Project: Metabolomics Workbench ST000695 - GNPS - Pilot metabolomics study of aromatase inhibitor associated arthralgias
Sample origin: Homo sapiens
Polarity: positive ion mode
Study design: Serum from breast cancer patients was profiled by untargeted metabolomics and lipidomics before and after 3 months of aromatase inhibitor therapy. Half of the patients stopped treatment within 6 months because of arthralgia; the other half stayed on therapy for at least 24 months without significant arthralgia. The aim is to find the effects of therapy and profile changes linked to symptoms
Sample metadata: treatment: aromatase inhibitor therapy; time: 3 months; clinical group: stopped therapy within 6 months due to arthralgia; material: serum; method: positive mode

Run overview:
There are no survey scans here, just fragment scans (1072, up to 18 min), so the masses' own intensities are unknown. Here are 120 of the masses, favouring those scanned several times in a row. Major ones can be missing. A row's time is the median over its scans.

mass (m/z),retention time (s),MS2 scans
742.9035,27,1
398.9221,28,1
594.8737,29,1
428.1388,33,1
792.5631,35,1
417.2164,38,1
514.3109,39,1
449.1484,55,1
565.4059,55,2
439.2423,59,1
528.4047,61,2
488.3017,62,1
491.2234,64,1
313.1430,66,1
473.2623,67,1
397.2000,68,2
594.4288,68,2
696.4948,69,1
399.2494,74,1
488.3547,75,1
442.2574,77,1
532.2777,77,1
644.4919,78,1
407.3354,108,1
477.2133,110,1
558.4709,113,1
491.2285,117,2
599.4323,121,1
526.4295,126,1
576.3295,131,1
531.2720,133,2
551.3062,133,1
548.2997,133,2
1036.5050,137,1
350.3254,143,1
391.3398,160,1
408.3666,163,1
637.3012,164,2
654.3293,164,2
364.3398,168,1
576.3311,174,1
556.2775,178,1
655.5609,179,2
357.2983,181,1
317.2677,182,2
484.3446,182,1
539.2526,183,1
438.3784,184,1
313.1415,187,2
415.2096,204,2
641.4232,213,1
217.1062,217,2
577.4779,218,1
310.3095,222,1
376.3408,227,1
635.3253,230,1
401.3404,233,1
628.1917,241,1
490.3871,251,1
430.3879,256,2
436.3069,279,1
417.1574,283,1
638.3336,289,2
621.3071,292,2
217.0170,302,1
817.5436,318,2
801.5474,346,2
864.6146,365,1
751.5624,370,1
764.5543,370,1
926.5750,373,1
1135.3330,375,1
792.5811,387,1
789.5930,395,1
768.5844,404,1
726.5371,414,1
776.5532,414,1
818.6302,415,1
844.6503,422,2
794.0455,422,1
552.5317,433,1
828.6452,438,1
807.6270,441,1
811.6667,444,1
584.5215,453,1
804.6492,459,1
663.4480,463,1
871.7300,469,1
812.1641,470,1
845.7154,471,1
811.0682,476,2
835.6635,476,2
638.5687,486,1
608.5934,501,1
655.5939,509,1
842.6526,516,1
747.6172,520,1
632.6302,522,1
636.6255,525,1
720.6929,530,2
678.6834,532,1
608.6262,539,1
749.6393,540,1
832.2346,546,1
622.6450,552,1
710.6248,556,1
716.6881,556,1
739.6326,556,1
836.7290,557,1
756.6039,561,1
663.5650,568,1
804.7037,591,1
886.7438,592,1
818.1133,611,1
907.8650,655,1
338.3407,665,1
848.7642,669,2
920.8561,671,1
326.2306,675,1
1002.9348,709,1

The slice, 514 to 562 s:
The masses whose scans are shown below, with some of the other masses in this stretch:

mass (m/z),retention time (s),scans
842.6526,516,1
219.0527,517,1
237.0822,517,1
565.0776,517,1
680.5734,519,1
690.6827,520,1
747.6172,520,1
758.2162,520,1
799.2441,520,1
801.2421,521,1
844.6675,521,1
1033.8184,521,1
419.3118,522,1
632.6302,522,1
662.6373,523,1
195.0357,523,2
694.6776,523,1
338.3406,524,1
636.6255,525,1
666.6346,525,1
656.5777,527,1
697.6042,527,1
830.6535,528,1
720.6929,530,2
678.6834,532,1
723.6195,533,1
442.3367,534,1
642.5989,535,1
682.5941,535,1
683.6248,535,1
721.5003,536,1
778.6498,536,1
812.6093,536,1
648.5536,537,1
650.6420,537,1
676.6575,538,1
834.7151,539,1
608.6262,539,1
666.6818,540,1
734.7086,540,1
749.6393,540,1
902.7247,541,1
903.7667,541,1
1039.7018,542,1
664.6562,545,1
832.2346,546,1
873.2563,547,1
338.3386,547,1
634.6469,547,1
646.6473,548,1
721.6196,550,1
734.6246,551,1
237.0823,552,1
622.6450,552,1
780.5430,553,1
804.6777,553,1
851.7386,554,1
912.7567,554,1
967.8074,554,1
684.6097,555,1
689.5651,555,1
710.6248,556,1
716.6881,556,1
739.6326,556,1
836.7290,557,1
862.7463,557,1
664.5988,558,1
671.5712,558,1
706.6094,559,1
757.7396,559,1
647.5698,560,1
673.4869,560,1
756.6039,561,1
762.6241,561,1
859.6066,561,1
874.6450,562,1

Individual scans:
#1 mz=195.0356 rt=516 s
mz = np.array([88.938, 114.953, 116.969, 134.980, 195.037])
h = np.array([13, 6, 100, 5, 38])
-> Reads as inorganic or metal-containing ion.

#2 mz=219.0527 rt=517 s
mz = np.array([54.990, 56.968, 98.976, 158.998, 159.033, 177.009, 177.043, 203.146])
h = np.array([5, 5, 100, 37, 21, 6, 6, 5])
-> Reads as metal adduct ion.

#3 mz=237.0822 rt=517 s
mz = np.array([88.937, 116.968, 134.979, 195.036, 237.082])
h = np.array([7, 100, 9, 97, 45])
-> Reads as inorganic or metal-containing ion.

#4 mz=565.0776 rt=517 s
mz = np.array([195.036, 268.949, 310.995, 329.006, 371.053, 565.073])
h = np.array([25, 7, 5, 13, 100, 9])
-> Tentative formulas, best first: C16H27N2O16P2+, score 0.10. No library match.

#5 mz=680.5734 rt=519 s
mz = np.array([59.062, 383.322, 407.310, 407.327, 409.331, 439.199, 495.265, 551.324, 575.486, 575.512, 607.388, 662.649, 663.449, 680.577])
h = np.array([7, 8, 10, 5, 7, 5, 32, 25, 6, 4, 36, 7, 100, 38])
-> Best ion formula, uncertain: C41H78NO6+. This scan alone may not settle the call. Some main peaks are unassigned, so the spectrum may be mixed.

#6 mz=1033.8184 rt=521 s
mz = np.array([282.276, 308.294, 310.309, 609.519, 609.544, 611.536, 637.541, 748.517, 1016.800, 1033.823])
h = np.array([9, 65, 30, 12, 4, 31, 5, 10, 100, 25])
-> Best ion formula, uncertain: C61H114N2O8P+.
Structure candidates for C61H110NO8P [M+NH4]+, most likely first: CCC=CCC=CCC=CCC=CCC=CCCCCCCCCCCCCCCCCCCCCCC(=O)OCC(O)COP(=O)(O)OCCNC(=O)CCCCCCCCCC=CCCCCCC, p=0.14 | CCCCC=CCCCCCCCCCCCCOCC(COP(=O)(O)OCCNC(=O)CCCCCCCCCC=CCCCCCC)OC(=O)CCCC=CCC=CCC=CCC=CCCCCC, p=0.12 | other, p=0.74
Assigned peaks: 308.294: C20H38NO+ | 310.309: C20H40NO+ | 609.544: C38H73O5+ | 1016.800: C61H111NO8P+ (NH3 lost) | 1033.823: C61H114N2O8P+ (precursor)

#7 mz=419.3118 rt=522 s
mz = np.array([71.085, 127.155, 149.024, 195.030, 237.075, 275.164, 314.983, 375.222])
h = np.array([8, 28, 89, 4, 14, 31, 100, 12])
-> Likely formula C26H42O4 ([M+H]+, ion C26H43O4+).

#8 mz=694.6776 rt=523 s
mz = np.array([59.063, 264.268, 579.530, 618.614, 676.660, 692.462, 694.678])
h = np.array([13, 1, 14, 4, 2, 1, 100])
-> Reads as inorganic or metal-containing ion.

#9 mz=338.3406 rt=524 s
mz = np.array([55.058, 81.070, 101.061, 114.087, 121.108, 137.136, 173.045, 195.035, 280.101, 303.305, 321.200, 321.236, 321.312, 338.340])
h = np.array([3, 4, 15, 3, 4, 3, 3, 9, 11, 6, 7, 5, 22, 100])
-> Neutral losses: H2O + NH3 to 303.305. Small ions: 101.061 C5H9O2+, 81.070 C6H9+. No formula scored well. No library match.

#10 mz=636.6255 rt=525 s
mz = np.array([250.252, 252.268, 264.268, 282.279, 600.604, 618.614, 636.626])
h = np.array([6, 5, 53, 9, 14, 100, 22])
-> Cer 18:1;O2/23:0, C41H81NO3, [M+H]+; ceramide by its class-specific fragments.
Assigned peaks: 250.252: C17H32N+ | 252.268: C17H34N+ | 264.268: C18H34N+ | 282.279: C18H36NO+ | 636.626: C41H82NO3+ (precursor)

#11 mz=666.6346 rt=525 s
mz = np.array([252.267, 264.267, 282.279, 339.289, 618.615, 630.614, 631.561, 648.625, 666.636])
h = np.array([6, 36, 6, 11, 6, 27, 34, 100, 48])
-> Best ion formula, uncertain: C42H84NO4+. This scan alone may not settle the call.

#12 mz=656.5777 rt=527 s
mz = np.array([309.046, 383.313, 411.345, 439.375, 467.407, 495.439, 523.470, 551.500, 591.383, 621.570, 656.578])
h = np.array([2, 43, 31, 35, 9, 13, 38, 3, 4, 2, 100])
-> [M+NH4]+ of TG 36:0, C39H74O6 (rule-based lipid annotation).
Assigned peaks: 411.345: C25H47O4+ | 495.439: C31H59O4+ | 523.470: C33H63O4+ | 656.578: C39H78NO6+ (precursor)

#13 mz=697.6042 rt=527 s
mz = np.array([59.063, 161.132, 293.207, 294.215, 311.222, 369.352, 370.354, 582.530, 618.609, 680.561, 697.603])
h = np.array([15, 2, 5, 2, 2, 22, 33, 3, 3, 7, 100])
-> Reads as inorganic or metal-containing ion. This scan alone may not settle the call.

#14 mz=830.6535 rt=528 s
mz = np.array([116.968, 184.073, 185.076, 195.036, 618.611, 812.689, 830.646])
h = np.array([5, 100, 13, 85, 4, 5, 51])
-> [M+H]+ of PC 39:1, C47H92NO8P (rule-based lipid annotation).
Assigned peaks: 184.073: C5H15NO4P+

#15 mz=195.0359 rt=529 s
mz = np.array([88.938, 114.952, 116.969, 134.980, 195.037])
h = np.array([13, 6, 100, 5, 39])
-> Reads as inorganic or metal-containing ion.

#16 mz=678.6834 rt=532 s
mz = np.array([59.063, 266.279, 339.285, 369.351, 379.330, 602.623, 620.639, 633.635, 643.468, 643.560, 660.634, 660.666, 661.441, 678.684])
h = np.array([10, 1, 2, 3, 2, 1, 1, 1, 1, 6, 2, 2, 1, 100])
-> Reads as inorganic or metal-containing ion. This scan alone may not settle the call.

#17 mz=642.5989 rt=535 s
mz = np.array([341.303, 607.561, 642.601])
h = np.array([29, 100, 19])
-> [M+NH4]+ of DG 18:0_18:0, C39H76O5 (rule-based lipid annotation).

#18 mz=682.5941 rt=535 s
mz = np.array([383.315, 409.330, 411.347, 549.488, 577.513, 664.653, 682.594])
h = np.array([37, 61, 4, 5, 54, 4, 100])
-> Level 3: TG 38:1 | C41H76O6 | [M+NH4]+.
Assigned peaks: 383.315: C23H43O4+ | 409.330: C25H45O4+ | 411.347: C25H47O4+ | 549.488: C35H65O4+ | 682.594: C41H80NO6+ (precursor)

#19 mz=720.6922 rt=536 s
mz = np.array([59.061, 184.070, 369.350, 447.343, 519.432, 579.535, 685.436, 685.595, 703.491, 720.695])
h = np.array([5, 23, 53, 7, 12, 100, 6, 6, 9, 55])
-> Small ions: 59.061 C2H7N2+. Tentative formulas, best first: C45H90N3O3+, score 0.41. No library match.

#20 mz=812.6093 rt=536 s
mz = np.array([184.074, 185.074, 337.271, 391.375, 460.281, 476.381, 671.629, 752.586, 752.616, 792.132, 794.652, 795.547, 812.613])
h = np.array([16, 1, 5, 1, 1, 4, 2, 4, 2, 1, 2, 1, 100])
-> phosphatidylcholine; PC 38:3; C46H86NO8P; [M+H]+.
Assigned peaks: 184.074: C5H15NO4P+ | 460.281: C23H43NO6P+ | 812.613: C46H87NO8P+ (precursor)

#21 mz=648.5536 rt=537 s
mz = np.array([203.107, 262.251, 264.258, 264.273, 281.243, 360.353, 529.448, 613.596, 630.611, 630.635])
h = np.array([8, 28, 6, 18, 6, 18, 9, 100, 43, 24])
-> Reads as inorganic or metal-containing ion.

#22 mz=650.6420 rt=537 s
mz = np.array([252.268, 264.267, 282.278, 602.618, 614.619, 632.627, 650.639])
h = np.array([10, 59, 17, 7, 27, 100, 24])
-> Fragments are those of a ceramide. Mass fits Cer 18:1;O2/24:0, C42H83NO3, as [M+H]+.
Assigned peaks: 252.268: C17H34N+ | 282.278: C18H36NO+ | 650.639: C42H84NO3+ (precursor)

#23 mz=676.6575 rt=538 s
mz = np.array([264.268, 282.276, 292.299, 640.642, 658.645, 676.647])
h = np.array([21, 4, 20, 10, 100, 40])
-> Ion formula C44H86NO3+; adduct and structure open.

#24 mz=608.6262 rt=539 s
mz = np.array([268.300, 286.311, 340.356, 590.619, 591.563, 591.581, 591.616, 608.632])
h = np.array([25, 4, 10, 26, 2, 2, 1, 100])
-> Likely formula C40H81NO2 ([M+H]+, ion C40H82NO2+).
Assigned peaks: 268.300: C18H38N+ | 286.311: C18H40NO+ | 340.356: C22H46NO+ | 608.632: C40H82NO2+ (precursor)

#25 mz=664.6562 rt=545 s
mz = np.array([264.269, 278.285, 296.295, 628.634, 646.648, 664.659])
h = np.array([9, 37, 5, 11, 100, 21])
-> Likely formula C43H85NO3 ([M+H]+, ion C43H86NO3+). Likely class: Sphingolipids.
Assigned peaks: 264.269: C18H34N+ | 278.285: C19H36N+ | 296.295: C19H38NO+ | 646.648: C43H84NO2+ (H2O lost) | 664.659: C43H86NO3+ (precursor)

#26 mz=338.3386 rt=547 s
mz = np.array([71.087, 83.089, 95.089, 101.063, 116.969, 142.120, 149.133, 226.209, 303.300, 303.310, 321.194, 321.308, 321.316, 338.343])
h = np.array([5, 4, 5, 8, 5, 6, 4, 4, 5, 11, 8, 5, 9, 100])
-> Best ion formula, uncertain: C22H44NO+.

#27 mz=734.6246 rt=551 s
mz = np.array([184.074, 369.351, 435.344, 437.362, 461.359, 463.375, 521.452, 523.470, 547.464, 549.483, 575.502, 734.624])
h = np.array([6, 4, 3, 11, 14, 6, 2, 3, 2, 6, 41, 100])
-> triacylglycerol; TG 42:3; C45H80O6; [M+NH4]+.
Assigned peaks: 369.351: C27H45+ | 437.362: C27H49O4+ | 523.470: C33H63O4+ | 575.502: C37H67O4+ | 734.624: C45H84NO6+ (precursor)

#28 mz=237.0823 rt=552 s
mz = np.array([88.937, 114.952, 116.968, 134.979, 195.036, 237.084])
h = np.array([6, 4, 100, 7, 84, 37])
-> Reads as inorganic or metal-containing ion.

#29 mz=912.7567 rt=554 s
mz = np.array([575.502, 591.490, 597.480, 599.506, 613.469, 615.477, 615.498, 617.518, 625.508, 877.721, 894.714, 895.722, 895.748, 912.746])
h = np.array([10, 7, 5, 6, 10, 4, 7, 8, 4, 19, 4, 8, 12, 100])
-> Ion formula C57H102NO7+; adduct and structure open. This scan alone may not settle the call.

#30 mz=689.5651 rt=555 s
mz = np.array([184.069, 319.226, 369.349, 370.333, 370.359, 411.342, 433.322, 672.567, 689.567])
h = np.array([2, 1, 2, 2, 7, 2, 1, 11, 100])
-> Best ion formula, uncertain: C41H78NaO6+.

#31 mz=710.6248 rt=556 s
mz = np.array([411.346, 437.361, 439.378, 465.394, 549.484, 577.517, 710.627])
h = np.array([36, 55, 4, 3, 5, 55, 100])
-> triacylglycerol; TG 40:1; C43H80O6; [M+NH4]+.
Assigned peaks: 411.346: C25H47O4+ | 437.361: C27H49O4+ | 439.378: C27H51O4+ | 465.394: C29H53O4+ | 577.517: C37H69O4+ | 710.627: C43H84NO6+ (precursor)

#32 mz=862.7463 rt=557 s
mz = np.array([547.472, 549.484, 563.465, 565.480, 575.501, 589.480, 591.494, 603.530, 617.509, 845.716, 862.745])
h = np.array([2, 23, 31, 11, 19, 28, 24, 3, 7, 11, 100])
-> Likely formula C53H96O7 ([M+NH4]+, ion C53H100NO7+).
Assigned peaks: 547.472: C35H63O4+ | 563.465: C35H63O5+ | 565.480: C35H65O5+ | 575.501: C37H67O4+ | 589.480: C37H65O5+ | 862.745: C53H100NO7+ (precursor)

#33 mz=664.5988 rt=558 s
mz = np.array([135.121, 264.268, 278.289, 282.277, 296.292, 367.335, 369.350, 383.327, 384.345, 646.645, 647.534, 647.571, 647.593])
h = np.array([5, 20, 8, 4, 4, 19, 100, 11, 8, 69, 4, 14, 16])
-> Ion formula C45H78NO2+; adduct and structure open. This scan alone may not settle the call.
Assigned peaks: 264.268: C18H34N+ | 367.335: C27H43+ | 369.350: C27H45+

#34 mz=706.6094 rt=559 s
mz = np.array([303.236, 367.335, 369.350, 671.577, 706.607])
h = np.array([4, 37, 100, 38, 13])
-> [M+NH4]+ of CE 20:4;O, C47H76O3.
Assigned peaks: 367.335: C27H43+ | 369.350: C27H45+ | 671.577: C47H75O2+ (H2O + NH3 lost) | 706.607: C47H80NO3+ (precursor)

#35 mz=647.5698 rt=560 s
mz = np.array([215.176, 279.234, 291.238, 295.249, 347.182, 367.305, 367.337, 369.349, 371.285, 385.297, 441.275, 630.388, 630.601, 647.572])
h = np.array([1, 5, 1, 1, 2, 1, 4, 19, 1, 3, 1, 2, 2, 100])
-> Best ion formula, uncertain: C43H76NaO2+.
Structure candidates for C43H76O2 [M+Na]+, most likely first: CCCCCCC=CCCCCCCCC(=O)OC1CCC2(C)C(CCC3C2CCC2(C)C(C(C)CCCC(C)C)CCC32)C1, p=0.10 | CCCCCCCCCCCCCC(=O)OC1CCC2(C)C(=CCC3C2CCC2(C)C(C(C)CCC(CC)C(C)C)CCC32)C1, p=0.04 | other, p=0.86
Assigned peaks: 279.234: C18H31O2+ | 367.337: C27H43+ | 647.572: C43H76NaO2+ (precursor)

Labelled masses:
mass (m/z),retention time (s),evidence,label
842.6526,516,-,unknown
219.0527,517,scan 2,probably a metal adduct ion
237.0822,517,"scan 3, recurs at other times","probably an inorganic or metal-containing ion (perhaps background, or a peak's tail)"
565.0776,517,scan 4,unknown
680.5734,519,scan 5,tentatively C41H78NO6+ (the spectrum may be mixed)
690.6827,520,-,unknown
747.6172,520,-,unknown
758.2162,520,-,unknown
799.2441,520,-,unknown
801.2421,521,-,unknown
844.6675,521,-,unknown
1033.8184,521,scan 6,tentatively C61H114N2O8P+
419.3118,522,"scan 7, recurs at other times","probably C26H42O4 [M+H]+ (perhaps background, or a peak's tail)"
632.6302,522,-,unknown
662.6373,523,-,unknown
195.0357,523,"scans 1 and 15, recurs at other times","probably an inorganic or metal-containing ion (perhaps background, or a peak's tail)"
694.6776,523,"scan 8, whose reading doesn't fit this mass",unknown
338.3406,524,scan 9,unknown
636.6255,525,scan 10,"Cer 18:1;O2/23:0, C41H81NO3 [M+H]+"
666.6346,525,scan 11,tentatively C42H84NO4+
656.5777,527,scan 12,"TG 36:0, C39H74O6 [M+NH4]+"
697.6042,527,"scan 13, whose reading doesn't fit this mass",unknown
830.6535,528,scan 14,"PC 39:1, C47H92NO8P [M+H]+"
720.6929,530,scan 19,unknown
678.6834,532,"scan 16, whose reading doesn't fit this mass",unknown
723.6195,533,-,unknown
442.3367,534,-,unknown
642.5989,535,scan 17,"DG 18:0_18:0, C39H76O5 [M+NH4]+"
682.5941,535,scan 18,"TG 38:1, C41H76O6 [M+NH4]+"
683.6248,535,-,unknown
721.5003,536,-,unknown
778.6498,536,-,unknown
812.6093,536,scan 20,"PC 38:3, C46H86NO8P [M+H]+"
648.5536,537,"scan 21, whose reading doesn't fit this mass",unknown
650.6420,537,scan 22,"Cer 18:1;O2/24:0, C42H83NO3 [M+H]+"
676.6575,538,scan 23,probably C44H86NO3+
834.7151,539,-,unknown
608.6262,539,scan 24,probably C40H81NO2 [M+H]+
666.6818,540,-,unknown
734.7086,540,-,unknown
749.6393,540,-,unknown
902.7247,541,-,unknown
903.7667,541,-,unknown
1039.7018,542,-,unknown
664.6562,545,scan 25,probably C43H85NO3 [M+H]+
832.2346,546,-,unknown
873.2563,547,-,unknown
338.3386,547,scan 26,tentatively C22H44NO+
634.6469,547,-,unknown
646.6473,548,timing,probably [M+H-H2O]+ of the molecule that gives 664.6562 (C43H85NO3)
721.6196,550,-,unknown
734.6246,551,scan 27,"TG 42:3, C45H80O6 [M+NH4]+"
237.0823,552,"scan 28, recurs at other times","probably an inorganic or metal-containing ion (perhaps background, or a peak's tail)"
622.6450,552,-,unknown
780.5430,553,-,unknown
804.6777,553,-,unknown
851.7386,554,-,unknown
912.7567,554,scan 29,probably C57H102NO7+
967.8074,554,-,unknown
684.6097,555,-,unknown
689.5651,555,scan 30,tentatively C41H78NaO6+
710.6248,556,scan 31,"TG 40:1, C43H80O6 [M+NH4]+"
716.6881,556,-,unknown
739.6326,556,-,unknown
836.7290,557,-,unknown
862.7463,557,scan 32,probably C53H96O7 [M+NH4]+
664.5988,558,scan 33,probably C45H78NO2+
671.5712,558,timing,probably [M+H-H2O]+ of the molecule that gives 706.6094 (CE 20:4;O)
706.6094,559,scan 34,"CE 20:4;O, C47H76O3 [M+NH4]+"
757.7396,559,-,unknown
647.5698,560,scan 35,tentatively C43H76NaO2+
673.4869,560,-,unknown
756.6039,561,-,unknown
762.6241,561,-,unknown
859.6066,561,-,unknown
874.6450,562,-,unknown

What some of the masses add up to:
- At 545 s, 2 masses probably come from one molecule, C43H85NO3: 664.6562 [M+H]+ and 646.6473 [M+H-H2O]+.
- At 559 s, 2 masses probably come from one molecule, CE 20:4;O (C47H76O3): 706.6094 [M+NH4]+ and 671.5712 [M+H-H2O]+.